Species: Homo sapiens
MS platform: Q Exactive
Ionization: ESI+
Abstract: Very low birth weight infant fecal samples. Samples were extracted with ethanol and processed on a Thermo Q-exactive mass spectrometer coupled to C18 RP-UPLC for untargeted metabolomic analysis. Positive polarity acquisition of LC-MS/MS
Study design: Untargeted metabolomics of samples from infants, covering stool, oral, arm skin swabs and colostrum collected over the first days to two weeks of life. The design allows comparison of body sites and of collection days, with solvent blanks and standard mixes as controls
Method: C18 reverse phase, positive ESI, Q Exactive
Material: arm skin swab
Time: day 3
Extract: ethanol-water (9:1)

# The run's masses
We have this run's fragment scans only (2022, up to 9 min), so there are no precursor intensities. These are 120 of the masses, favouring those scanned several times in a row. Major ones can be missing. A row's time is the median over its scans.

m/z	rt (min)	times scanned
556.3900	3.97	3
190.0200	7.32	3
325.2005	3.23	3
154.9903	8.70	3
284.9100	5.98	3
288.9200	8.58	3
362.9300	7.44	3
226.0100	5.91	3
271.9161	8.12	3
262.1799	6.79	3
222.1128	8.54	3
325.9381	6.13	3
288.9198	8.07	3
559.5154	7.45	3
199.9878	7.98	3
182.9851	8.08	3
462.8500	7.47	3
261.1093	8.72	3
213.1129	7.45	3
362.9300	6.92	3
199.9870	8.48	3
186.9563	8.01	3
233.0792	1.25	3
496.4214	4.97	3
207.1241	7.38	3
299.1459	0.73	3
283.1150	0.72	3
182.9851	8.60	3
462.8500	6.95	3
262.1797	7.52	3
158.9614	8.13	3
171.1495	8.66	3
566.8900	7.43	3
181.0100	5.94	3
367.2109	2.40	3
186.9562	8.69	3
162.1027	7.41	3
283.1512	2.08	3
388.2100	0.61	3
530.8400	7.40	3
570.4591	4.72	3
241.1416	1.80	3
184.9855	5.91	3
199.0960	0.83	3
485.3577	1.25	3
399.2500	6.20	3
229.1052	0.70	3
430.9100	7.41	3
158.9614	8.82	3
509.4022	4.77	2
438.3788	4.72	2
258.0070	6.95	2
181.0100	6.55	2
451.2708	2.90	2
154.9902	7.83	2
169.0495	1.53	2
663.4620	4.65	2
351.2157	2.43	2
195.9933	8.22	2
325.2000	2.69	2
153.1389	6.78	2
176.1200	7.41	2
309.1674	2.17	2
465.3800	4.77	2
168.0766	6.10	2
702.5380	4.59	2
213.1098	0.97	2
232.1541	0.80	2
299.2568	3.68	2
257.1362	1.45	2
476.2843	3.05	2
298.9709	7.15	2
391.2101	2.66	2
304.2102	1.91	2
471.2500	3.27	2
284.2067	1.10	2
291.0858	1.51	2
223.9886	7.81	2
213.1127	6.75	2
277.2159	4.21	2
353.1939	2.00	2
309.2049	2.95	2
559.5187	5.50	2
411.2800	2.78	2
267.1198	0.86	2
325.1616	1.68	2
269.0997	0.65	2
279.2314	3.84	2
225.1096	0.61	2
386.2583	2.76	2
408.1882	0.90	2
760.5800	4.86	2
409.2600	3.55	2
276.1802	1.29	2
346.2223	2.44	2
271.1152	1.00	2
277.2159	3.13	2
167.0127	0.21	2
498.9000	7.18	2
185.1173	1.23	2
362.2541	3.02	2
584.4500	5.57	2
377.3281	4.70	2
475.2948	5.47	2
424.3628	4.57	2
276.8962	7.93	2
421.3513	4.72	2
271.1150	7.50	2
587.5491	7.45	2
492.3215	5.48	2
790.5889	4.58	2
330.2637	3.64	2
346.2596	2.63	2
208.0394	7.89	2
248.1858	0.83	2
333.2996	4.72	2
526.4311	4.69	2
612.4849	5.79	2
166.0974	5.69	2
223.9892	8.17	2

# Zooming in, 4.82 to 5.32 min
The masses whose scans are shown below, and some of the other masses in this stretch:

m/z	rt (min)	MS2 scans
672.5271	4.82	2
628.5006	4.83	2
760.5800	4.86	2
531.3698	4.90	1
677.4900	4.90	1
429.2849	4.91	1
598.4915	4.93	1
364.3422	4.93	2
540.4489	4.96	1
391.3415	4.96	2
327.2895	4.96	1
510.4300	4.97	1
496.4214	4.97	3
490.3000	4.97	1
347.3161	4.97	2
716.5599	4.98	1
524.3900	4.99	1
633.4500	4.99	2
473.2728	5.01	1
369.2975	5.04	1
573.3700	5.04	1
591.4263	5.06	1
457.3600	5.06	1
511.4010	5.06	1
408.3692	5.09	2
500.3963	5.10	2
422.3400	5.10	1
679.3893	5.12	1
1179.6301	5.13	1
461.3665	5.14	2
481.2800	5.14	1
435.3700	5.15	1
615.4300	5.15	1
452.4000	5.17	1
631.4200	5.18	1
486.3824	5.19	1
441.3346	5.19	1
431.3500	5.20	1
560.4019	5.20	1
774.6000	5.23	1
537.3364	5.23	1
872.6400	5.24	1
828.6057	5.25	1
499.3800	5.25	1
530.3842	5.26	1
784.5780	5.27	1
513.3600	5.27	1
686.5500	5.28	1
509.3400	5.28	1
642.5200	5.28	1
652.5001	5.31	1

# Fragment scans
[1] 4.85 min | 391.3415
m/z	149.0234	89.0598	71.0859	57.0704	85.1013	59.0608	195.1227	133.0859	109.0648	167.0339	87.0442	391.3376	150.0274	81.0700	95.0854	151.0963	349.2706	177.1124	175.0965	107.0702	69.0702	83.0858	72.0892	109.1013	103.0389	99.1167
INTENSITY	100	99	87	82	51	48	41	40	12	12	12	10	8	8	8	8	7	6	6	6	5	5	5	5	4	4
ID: Composition C22H47O5+; not identified further. Estimated probability 0.98. Class: Organooxygen compounds.
Fragment ions: 391.3376 = C22H47O5+ precursor | 195.1227 = C8H19O5+ | 175.0965 = C8H15O4+ | 151.0963 = C6H15O4+ | 109.1013 = C8H13+ | 109.0648 = C7H9O+ | 107.0702 = C4H11O3+ | 103.0389 = C4H7O3+ | 99.1167 = C7H15+ | 95.0854 = C7H11+ | 87.0442 = C4H7O2+ | 85.1013 = C6H13+ | 83.0858 = C6H11+ | 81.0700 = C6H9+ | 71.0859 = C5H11+ | 69.0702 = C5H9+ | 57.0704 = C4H9+

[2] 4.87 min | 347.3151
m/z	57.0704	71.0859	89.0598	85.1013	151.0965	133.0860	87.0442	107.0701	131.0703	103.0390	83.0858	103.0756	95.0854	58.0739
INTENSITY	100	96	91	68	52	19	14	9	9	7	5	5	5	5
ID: [M+H]+ of C20H42O4; a weak lead is 2-[2-(2-tetradecoxyethoxy)ethoxy]ethanol, CCCCCCCCCCCCCCOCCOCCOCCO or something close to it. Estimated probability 0.70. Class: Organooxygen compounds.
Fragment ions: 151.0965 = C6H15O4+ | 131.0703 = C6H11O3+ | 107.0701 = C4H11O3+ | 103.0756 = C5H11O2+ | 103.0390 = C4H7O3+ | 95.0854 = C7H11+ | 87.0442 = C4H7O2+ | 85.1013 = C6H13+ | 83.0858 = C6H11+ | 71.0859 = C5H11+ | 57.0704 = C4H9+

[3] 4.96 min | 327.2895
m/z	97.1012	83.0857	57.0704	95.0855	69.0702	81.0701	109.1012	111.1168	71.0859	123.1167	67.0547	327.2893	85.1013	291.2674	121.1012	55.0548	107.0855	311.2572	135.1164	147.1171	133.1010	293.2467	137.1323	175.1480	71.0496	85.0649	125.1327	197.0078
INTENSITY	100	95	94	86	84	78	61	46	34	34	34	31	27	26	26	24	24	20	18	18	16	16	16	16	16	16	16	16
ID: Composition C20H39O3+; not identified further. Estimated probability 0.99.
Fragment ions: 327.2893 = C20H39O3+ precursor | 311.2572 = C19H35O3+ | 293.2467 = C19H33O2+ | 291.2674 = C20H35O+ | 175.1480 = C13H19+ | 147.1171 = C11H15+ | 137.1323 = C10H17+ | 135.1164 = C10H15+ | 133.1010 = C10H13+ | 125.1327 = C9H17+ | 123.1167 = C9H15+ | 111.1168 = C8H15+ | 109.1012 = C8H13+ | 107.0855 = C8H11+ | 97.1012 = C7H13+ | 95.0855 = C7H11+ | 85.1013 = C6H13+ | 85.0649 = C5H9O+ | 83.0857 = C6H11+ | 81.0701 = C6H9+ | 71.0859 = C5H11+ | 71.0496 = C4H7O+ | 69.0702 = C5H9+ | 67.0547 = C5H7+ | 57.0704 = C4H9+ | 55.0548 = C4H7+

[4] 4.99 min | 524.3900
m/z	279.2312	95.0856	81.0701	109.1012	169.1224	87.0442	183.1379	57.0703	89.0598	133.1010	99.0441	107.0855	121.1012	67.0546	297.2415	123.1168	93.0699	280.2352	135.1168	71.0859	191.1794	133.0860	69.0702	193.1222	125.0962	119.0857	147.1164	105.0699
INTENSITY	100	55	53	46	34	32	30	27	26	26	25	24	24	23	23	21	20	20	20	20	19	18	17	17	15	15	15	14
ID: Small ions: 169.1224 C10H17O2+, 147.1164 C11H15+, 135.1168 C10H15+, 133.1010 C10H13+, 133.0860 C6H13O3+, 123.1168 C9H15+, 119.0857 C9H11+, 109.1012 C8H13+, 107.0855 C8H11+, 105.0699 C8H9+, 99.0441 C5H7O2+, 95.0856 C7H11+, 93.0699 C7H9+, 89.0598 C4H9O2+, 87.0442 C4H7O2+, 81.0701 C6H9+, 71.0859 C5H11+, 69.0702 C5H9+, 67.0546 C5H7+, 57.0703 C4H9+. Often a marker: 133.0860 (polyethylene glycol unit), 89.0598 (polyethylene glycol unit); isomers are possible. No formula scored well. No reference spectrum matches.

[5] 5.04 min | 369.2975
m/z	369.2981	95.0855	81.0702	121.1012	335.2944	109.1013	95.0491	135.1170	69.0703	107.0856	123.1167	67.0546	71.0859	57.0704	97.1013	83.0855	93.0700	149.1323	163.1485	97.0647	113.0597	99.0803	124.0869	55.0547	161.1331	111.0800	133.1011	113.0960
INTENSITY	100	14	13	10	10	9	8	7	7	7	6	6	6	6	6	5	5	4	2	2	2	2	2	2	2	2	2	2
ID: Appears at about the same time as scan 2, and together they fit one molecule, C20H42O4, as [M+H]+ there and [M+Na]+ here. From this scan alone: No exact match. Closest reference: MG 16:1 ([M+H-H2O]+ 311.2581), shifted by +58.0419 (+C3H6O). (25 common, 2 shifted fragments) Ion formula C22H41O4+. The scaffold is a hypothesis.
Fragment ions: 369.2981 = C22H41O4+ precursor | 163.1485 = C12H19+ | 149.1323 = C11H17+ | 135.1170 = C10H15+ | 123.1167 = C9H15+ | 113.0960 = C7H13O+ | 111.0800 = C7H11O+ | 109.1013 = C8H13+ | 107.0856 = C8H11+ | 99.0803 = C6H11O+ | 97.1013 = C7H13+ | 97.0647 = C6H9O+ | 95.0855 = C7H11+ | 93.0700 = C7H9+ | 83.0855 = C6H11+ | 81.0702 = C6H9+ | 71.0859 = C5H11+ | 69.0703 = C5H9+ | 67.0546 = C5H7+ | 57.0704 = C4H9+ | 55.0547 = C4H7+

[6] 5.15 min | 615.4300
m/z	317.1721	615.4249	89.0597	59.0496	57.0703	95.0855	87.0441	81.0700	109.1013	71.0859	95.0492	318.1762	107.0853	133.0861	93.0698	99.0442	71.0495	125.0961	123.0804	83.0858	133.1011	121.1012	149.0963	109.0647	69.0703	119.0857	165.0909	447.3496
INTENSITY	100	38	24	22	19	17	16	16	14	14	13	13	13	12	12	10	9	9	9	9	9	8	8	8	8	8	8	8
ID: Small ions: 149.0963 C10H13O+, 133.1011 C10H13+, 133.0861 C6H13O3+, 119.0857 C9H11+, 109.1013 C8H13+, 107.0853 C8H11+, 99.0442 C5H7O2+, 95.0855 C7H11+, 95.0492 C6H7O+, 93.0698 C7H9+, 89.0597 C4H9O2+, 87.0441 C4H7O2+, 83.0858 C6H11+, 81.0700 C6H9+, 71.0859 C5H11+, 71.0495 C4H7O+, 69.0703 C5H9+, 59.0496 C3H7O+, 57.0703 C4H9+. Often a marker: 89.0597 (polyethylene glycol unit); isomers are possible. No formula scored well. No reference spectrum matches.

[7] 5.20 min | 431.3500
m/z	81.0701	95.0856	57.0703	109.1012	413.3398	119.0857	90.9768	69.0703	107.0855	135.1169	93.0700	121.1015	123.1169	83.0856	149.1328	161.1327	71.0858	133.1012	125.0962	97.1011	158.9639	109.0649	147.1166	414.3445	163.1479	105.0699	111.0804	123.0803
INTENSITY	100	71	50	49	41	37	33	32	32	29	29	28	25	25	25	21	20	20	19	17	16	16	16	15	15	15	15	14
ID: Composition C28H47O3+; not identified further. Estimated probability 0.99. Class: Steroids and steroid derivatives.
Fragment ions: 413.3398 = C28H45O2+ | 163.1479 = C12H19+ | 161.1327 = C12H17+ | 149.1328 = C11H17+ | 147.1166 = C11H15+ | 135.1169 = C10H15+ | 133.1012 = C10H13+ | 123.1169 = C9H15+ | 119.0857 = C9H11+ | 111.0804 = C7H11O+ | 109.1012 = C8H13+ | 109.0649 = C7H9O+ | 107.0855 = C8H11+ | 105.0699 = C8H9+ | 97.1011 = C7H13+ | 95.0856 = C7H11+ | 93.0700 = C7H9+ | 83.0856 = C6H11+ | 81.0701 = C6H9+ | 71.0858 = C5H11+ | 69.0703 = C5H9+ | 57.0703 = C4H9+

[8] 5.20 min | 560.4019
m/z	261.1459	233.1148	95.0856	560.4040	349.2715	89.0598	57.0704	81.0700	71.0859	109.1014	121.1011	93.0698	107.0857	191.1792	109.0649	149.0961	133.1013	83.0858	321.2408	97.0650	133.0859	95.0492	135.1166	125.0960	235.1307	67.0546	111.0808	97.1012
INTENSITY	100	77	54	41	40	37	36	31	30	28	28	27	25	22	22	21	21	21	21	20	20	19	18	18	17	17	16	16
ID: Ion formula probably C28H60NNaO6P+. Another ion of the same compound would help confirm this. Estimated probability 0.67.
Fragment ions: 560.4040 = C28H60NNaO6P+ precursor | 191.1792 = C14H23+ | 149.0961 = C10H13O+ | 135.1166 = C10H15+ | 133.1013 = C10H13+ | 111.0808 = C7H11O+ | 109.1014 = C8H13+ | 109.0649 = C7H9O+ | 107.0857 = C8H11+ | 97.1012 = C7H13+ | 97.0650 = C6H9O+ | 95.0856 = C7H11+ | 95.0492 = C6H7O+ | 93.0698 = C7H9+ | 83.0858 = C6H11+ | 81.0700 = C6H9+ | 71.0859 = C5H11+ | 67.0546 = C5H7+ | 57.0704 = C4H9+

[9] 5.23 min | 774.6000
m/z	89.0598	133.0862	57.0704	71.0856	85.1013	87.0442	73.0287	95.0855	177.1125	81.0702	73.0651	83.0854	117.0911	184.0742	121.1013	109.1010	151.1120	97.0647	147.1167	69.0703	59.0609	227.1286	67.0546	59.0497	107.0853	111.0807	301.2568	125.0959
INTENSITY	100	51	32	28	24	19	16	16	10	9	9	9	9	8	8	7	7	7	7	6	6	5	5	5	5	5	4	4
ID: Small ions: 151.1120 C10H15O+, 147.1167 C11H15+, 133.0862 C6H13O3+, 117.0911 C6H13O2+, 109.1010 C8H13+, 95.0855 C7H11+, 89.0598 C4H9O2+, 87.0442 C4H7O2+, 85.1013 C6H13+, 83.0854 C6H11+, 81.0702 C6H9+, 73.0651 C4H9O+, 73.0287 C3H5O2+, 71.0856 C5H11+, 69.0703 C5H9+, 67.0546 C5H7+, 59.0609 C2H7N2+, 57.0704 C4H9+. Often a marker: 133.0862 (polyethylene glycol unit), 89.0598 (polyethylene glycol unit); isomers are possible. No formula scored well. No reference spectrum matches.

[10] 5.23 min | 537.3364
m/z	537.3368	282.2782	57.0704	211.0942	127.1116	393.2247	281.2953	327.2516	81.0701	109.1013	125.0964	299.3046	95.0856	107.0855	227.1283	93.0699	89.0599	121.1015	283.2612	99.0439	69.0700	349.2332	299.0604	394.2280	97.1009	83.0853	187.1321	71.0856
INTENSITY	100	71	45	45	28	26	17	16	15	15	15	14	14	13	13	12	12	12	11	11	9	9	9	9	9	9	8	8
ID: Ion formula probably C28H50NaO8+. Another ion of the same compound would help confirm this. Estimated probability 0.69.
Fragment ions: 537.3368 = C28H50NaO8+ precursor | 393.2247 = C20H34NaO6+ | 349.2332 = C19H34NaO4+ | 227.1283 = C12H19O4+ | 211.0942 = C9H16NaO4+ | 187.1321 = C10H19O3+ | 127.1116 = C8H15O+ | 109.1013 = C8H13+ | 107.0855 = C8H11+ | 99.0439 = C5H7O2+ | 97.1009 = C7H13+ | 95.0856 = C7H11+ | 93.0699 = C7H9+ | 83.0853 = C6H11+ | 81.0701 = C6H9+ | 71.0856 = C5H11+ | 69.0700 = C5H9+ | 57.0704 = C4H9+

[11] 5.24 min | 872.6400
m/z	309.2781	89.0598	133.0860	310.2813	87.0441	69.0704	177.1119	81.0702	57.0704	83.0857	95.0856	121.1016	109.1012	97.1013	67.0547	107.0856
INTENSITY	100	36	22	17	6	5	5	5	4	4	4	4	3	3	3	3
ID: Small ions: 133.0860 C6H13O3+, 89.0598 C4H9O2+, 87.0441 C4H7O2+, 69.0704 C5H9+. Often a marker: 133.0860 (polyethylene glycol unit), 89.0598 (polyethylene glycol unit); isomers are possible. No formula scored well. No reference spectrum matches.

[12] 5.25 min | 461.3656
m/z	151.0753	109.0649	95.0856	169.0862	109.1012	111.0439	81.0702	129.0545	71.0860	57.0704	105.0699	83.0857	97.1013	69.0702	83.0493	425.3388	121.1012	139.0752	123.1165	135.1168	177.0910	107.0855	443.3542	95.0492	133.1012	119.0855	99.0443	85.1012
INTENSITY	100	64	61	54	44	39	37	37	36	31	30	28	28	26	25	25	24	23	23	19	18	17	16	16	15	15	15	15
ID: Losses from the precursor: H2O to 443.3542. Ranked ion formulas (unconfirmed): C26H53O4S+ 0.78. If right, neutral C26H52O4S, [M+H]+. If C26H53O4S+: peaks explained: 443.3542 C26H51O3S+, 169.0862 C9H13O3+, 151.0753 C9H11O2+, 139.0752 C8H11O2+, 135.1168 C10H15+, 133.1012 C10H13+, 129.0545 C6H9O3+, 123.1165 C9H15+, 119.0855 C9H11+, 111.0439 C6H7O2+, 109.1012 C8H13+, 109.0649 C7H9O+, 107.0855 C8H11+, 105.0699 C8H9+, 99.0443 C5H7O2+, 97.1013 C7H13+, 95.0856 C7H11+, 95.0492 C6H7O+, 85.1012 C6H13+, 83.0857 C6H11+, 83.0493 C5H7O+, 81.0702 C6H9+, 71.0860 C5H11+, 69.0702 C5H9+, 57.0704 C4H9+. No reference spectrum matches.

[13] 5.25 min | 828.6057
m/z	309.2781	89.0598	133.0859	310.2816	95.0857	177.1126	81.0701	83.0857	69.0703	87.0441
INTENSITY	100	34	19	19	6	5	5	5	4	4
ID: [M+NH4]+ of C42H82O14; a weak lead is CCCCCCCCC=CCCCCCCCC(=O)OCCOCCOCCOCCOCCOCCOCCOCCOCCOCCOCCOCCO or something close to it. Estimated probability 0.69.
Fragment ions: 309.2781 = C20H37O2+ | 177.1126 = C8H17O4+ | 133.0859 = C6H13O3+ | 95.0857 = C7H11+ | 89.0598 = C4H9O2+ | 83.0857 = C6H11+ | 81.0701 = C6H9+ | 69.0703 = C5H9+

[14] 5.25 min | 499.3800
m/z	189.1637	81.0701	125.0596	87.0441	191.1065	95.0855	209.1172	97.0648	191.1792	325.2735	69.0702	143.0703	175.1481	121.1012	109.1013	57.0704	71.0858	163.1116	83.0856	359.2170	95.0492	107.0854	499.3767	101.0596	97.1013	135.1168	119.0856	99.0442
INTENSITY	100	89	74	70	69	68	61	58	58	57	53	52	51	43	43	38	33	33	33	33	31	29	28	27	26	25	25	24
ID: Ion formula probably C32H51O4+. A better scan would help confirm this. Estimated probability 0.74.
Fragment ions: 499.3767 = C32H51O4+ precursor | 325.2735 = C20H37O3+ | 209.1172 = C12H17O3+ | 191.1792 = C14H23+ | 191.1065 = C12H15O2+ | 189.1637 = C14H21+ | 175.1481 = C13H19+ | 163.1116 = C11H15O+ | 143.0703 = C7H11O3+ | 135.1168 = C10H15+ | 125.0596 = C7H9O2+ | 119.0856 = C9H11+ | 109.1013 = C8H13+ | 107.0854 = C8H11+ | 101.0596 = C5H9O2+ | 99.0442 = C5H7O2+ | 97.1013 = C7H13+ | 97.0648 = C6H9O+ | 95.0855 = C7H11+ | 95.0492 = C6H7O+ | 87.0441 = C4H7O2+ | 83.0856 = C6H11+ | 81.0701 = C6H9+ | 71.0858 = C5H11+ | 69.0702 = C5H9+ | 57.0704 = C4H9+

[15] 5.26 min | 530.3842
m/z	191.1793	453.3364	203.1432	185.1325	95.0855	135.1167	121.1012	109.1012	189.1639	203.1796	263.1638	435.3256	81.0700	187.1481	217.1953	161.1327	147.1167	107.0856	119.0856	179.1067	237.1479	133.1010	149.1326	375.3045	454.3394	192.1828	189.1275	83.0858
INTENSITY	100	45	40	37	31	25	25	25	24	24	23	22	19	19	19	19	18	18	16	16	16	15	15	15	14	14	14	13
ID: Ion C32H52NO5+, likely [M+NH4]+ of C32H48O5; structure open. Estimated probability 0.97.
Fragment ions: 453.3364 = C30H45O3+ | 435.3256 = C30H43O2+ | 263.1638 = C16H23O3+ | 237.1479 = C14H21O3+ | 217.1953 = C16H25+ | 203.1796 = C15H23+ | 203.1432 = C14H19O+ | 191.1793 = C14H23+ | 189.1639 = C14H21+ | 189.1275 = C13H17O+ | 187.1481 = C14H19+ | 185.1325 = C14H17+ | 179.1067 = C11H15O2+ | 161.1327 = C12H17+ | 149.1326 = C11H17+ | 147.1167 = C11H15+ | 135.1167 = C10H15+ | 133.1010 = C10H13+ | 119.0856 = C9H11+ | 109.1012 = C8H13+ | 107.0856 = C8H11+ | 95.0855 = C7H11+ | 83.0858 = C6H11+ | 81.0700 = C6H9+

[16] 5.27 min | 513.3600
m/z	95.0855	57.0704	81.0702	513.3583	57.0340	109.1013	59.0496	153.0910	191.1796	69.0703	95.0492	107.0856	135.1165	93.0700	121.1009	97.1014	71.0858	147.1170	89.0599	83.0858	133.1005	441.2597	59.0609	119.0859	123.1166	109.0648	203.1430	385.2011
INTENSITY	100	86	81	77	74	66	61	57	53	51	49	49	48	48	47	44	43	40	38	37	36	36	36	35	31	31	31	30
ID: Ion formula probably C32H49O5+. Another ion of the same compound would help confirm this. Estimated probability 0.71.
Fragment ions: 513.3583 = C32H49O5+ precursor | 385.2011 = C23H29O5+ | 203.1430 = C14H19O+ | 191.1796 = C14H23+ | 153.0910 = C9H13O2+ | 147.1170 = C11H15+ | 135.1165 = C10H15+ | 133.1005 = C10H13+ | 123.1166 = C9H15+ | 119.0859 = C9H11+ | 109.1013 = C8H13+ | 109.0648 = C7H9O+ | 107.0856 = C8H11+ | 97.1014 = C7H13+ | 95.0855 = C7H11+ | 95.0492 = C6H7O+ | 93.0700 = C7H9+ | 83.0858 = C6H11+ | 81.0702 = C6H9+ | 71.0858 = C5H11+ | 69.0703 = C5H9+ | 59.0496 = C3H7O+ | 57.0704 = C4H9+ | 57.0340 = C3H5O+

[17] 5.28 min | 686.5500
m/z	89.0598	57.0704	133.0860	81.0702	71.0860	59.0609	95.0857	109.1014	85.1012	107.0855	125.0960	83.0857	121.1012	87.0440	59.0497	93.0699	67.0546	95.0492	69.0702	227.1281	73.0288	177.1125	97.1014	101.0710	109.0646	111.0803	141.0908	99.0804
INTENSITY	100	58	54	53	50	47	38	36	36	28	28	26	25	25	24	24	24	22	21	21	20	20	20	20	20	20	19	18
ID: Small ions: 133.0860 C6H13O3+, 109.1014 C8H13+, 107.0855 C8H11+, 101.0710 C4H9N2O+, 97.1014 C7H13+, 95.0857 C7H11+, 95.0492 C6H7O+, 93.0699 C7H9+, 89.0598 C4H9O2+, 87.0440 C4H7O2+, 85.1012 C6H13+, 83.0857 C6H11+, 81.0702 C6H9+, 73.0288 C3H5O2+, 71.0860 C5H11+, 69.0702 C5H9+, 67.0546 C5H7+, 59.0609 C2H7N2+, 59.0497 C3H7O+, 57.0704 C4H9+. Often a marker: 133.0860 (polyethylene glycol unit), 89.0598 (polyethylene glycol unit); isomers are possible. No formula scored well. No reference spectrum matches.

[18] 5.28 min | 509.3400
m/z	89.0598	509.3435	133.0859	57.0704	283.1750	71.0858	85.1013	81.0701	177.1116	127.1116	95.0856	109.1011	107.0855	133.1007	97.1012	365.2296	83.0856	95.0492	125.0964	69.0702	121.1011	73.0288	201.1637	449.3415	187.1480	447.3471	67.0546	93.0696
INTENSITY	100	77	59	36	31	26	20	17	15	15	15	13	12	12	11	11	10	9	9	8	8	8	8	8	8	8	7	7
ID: Small ions: 133.1007 C10H13+, 109.1011 C8H13+, 107.0855 C8H11+, 97.1012 C7H13+, 95.0856 C7H11+, 95.0492 C6H7O+, 93.0696 C7H9+, 89.0598 C4H9O2+, 85.1013 C6H13+, 83.0856 C6H11+, 81.0701 C6H9+, 73.0288 C3H5O2+, 71.0858 C5H11+, 69.0702 C5H9+, 67.0546 C5H7+, 57.0704 C4H9+. Often a marker: 89.0598 (polyethylene glycol unit); isomers are possible. No formula scored well. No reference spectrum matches.

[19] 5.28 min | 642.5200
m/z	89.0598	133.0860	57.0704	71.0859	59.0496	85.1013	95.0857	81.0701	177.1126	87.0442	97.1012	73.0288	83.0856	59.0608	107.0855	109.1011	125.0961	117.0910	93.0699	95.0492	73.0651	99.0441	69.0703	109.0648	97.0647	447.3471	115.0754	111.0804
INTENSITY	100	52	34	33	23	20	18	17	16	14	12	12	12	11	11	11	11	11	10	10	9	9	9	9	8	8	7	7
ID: Small ions: 133.0860 C6H13O3+, 115.0754 C6H11O2+, 111.0804 C7H11O+, 109.1011 C8H13+, 109.0648 C7H9O+, 107.0855 C8H11+, 99.0441 C5H7O2+, 97.1012 C7H13+, 95.0857 C7H11+, 95.0492 C6H7O+, 93.0699 C7H9+, 89.0598 C4H9O2+, 87.0442 C4H7O2+, 85.1013 C6H13+, 83.0856 C6H11+, 81.0701 C6H9+, 73.0651 C4H9O+, 73.0288 C3H5O2+, 71.0859 C5H11+, 69.0703 C5H9+, 59.0608 C2H7N2+, 59.0496 C3H7O+, 57.0704 C4H9+. Often a marker: 133.0860 (polyethylene glycol unit), 89.0598 (polyethylene glycol unit); isomers are possible. No formula scored well. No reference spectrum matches.

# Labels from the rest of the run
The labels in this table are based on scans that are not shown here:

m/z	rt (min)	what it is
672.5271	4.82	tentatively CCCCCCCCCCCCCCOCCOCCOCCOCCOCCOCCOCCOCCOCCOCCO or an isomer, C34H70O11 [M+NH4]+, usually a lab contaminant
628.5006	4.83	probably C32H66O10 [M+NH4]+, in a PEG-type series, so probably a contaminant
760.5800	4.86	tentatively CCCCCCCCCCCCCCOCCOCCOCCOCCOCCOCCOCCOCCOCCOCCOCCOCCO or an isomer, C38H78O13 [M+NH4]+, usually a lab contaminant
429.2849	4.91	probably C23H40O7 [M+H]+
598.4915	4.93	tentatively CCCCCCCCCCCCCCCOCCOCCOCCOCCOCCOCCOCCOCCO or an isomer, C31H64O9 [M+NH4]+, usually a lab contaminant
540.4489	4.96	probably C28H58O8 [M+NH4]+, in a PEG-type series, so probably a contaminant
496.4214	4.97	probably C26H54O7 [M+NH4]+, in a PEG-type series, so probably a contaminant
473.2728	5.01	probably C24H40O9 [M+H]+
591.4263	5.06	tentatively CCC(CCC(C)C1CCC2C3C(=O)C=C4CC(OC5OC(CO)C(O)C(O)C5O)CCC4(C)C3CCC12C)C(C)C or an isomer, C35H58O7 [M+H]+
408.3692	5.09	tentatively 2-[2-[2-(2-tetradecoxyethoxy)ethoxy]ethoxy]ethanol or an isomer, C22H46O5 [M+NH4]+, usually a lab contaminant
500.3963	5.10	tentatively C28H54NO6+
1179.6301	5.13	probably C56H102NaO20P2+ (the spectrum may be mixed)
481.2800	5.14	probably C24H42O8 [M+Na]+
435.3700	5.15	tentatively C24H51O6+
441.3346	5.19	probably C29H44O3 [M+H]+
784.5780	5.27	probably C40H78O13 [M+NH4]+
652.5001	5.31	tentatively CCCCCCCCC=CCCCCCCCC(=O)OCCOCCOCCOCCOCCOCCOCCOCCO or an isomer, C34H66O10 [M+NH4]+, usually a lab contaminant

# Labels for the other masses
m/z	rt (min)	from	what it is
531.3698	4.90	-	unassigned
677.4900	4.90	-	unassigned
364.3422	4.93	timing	probably [M+NH4]+ of the molecule that gives 347.3161 (tentatively 2-[2-(2-tetradecoxyethoxy)ethoxy]ethanol or an isomer), usually a lab contaminant
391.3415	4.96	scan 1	C22H47O5+
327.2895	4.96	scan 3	C20H39O3+
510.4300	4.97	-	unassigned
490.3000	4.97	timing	probably [M+NH4]+ of the molecule that gives 473.2728 (C24H40O9)
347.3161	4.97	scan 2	tentatively 2-[2-(2-tetradecoxyethoxy)ethoxy]ethanol or an isomer, C20H42O4 [M+H]+, usually a lab contaminant
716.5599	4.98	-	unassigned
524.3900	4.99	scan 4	unassigned
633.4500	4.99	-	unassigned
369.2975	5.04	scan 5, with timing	C22H41O4+, though it may just be [M+Na]+ of the molecule that gives 347.3161 (tentatively 2-[2-(2-tetradecoxyethoxy)ethoxy]ethanol or an isomer), usually a lab contaminant
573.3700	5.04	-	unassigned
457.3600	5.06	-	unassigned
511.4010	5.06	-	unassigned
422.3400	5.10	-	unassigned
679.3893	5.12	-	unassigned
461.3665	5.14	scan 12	unassigned
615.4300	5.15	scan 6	unassigned
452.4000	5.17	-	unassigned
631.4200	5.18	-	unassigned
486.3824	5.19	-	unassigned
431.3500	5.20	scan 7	C28H47O3+
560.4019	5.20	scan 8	tentatively C28H60NNaO6P+
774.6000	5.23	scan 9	unassigned
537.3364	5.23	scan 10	tentatively C28H50NaO8+
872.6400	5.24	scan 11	unassigned
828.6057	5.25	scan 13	tentatively CCCCCCCCC=CCCCCCCCC(=O)OCCOCCOCCOCCOCCOCCOCCOCCOCCOCCOCCOCCO or an isomer, C42H82O14 [M+NH4]+, usually a lab contaminant
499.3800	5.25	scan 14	tentatively C32H51O4+
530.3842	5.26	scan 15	probably C32H48O5 [M+NH4]+
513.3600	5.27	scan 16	tentatively C32H49O5+
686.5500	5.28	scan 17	unassigned
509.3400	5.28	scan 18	unassigned
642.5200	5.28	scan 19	unassigned

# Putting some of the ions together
- At 4.97 min, 2 masses probably come from one molecule, tentatively 2-[2-(2-tetradecoxyethoxy)ethoxy]ethanol or an isomer (C20H42O4), usually a lab contaminant: 347.3161 [M+H]+ and 364.3422 [M+NH4]+.
- At 5.01 min, 2 masses probably come from one molecule, C24H40O9: 473.2728 [M+H]+ and 490.3000 [M+NH4]+.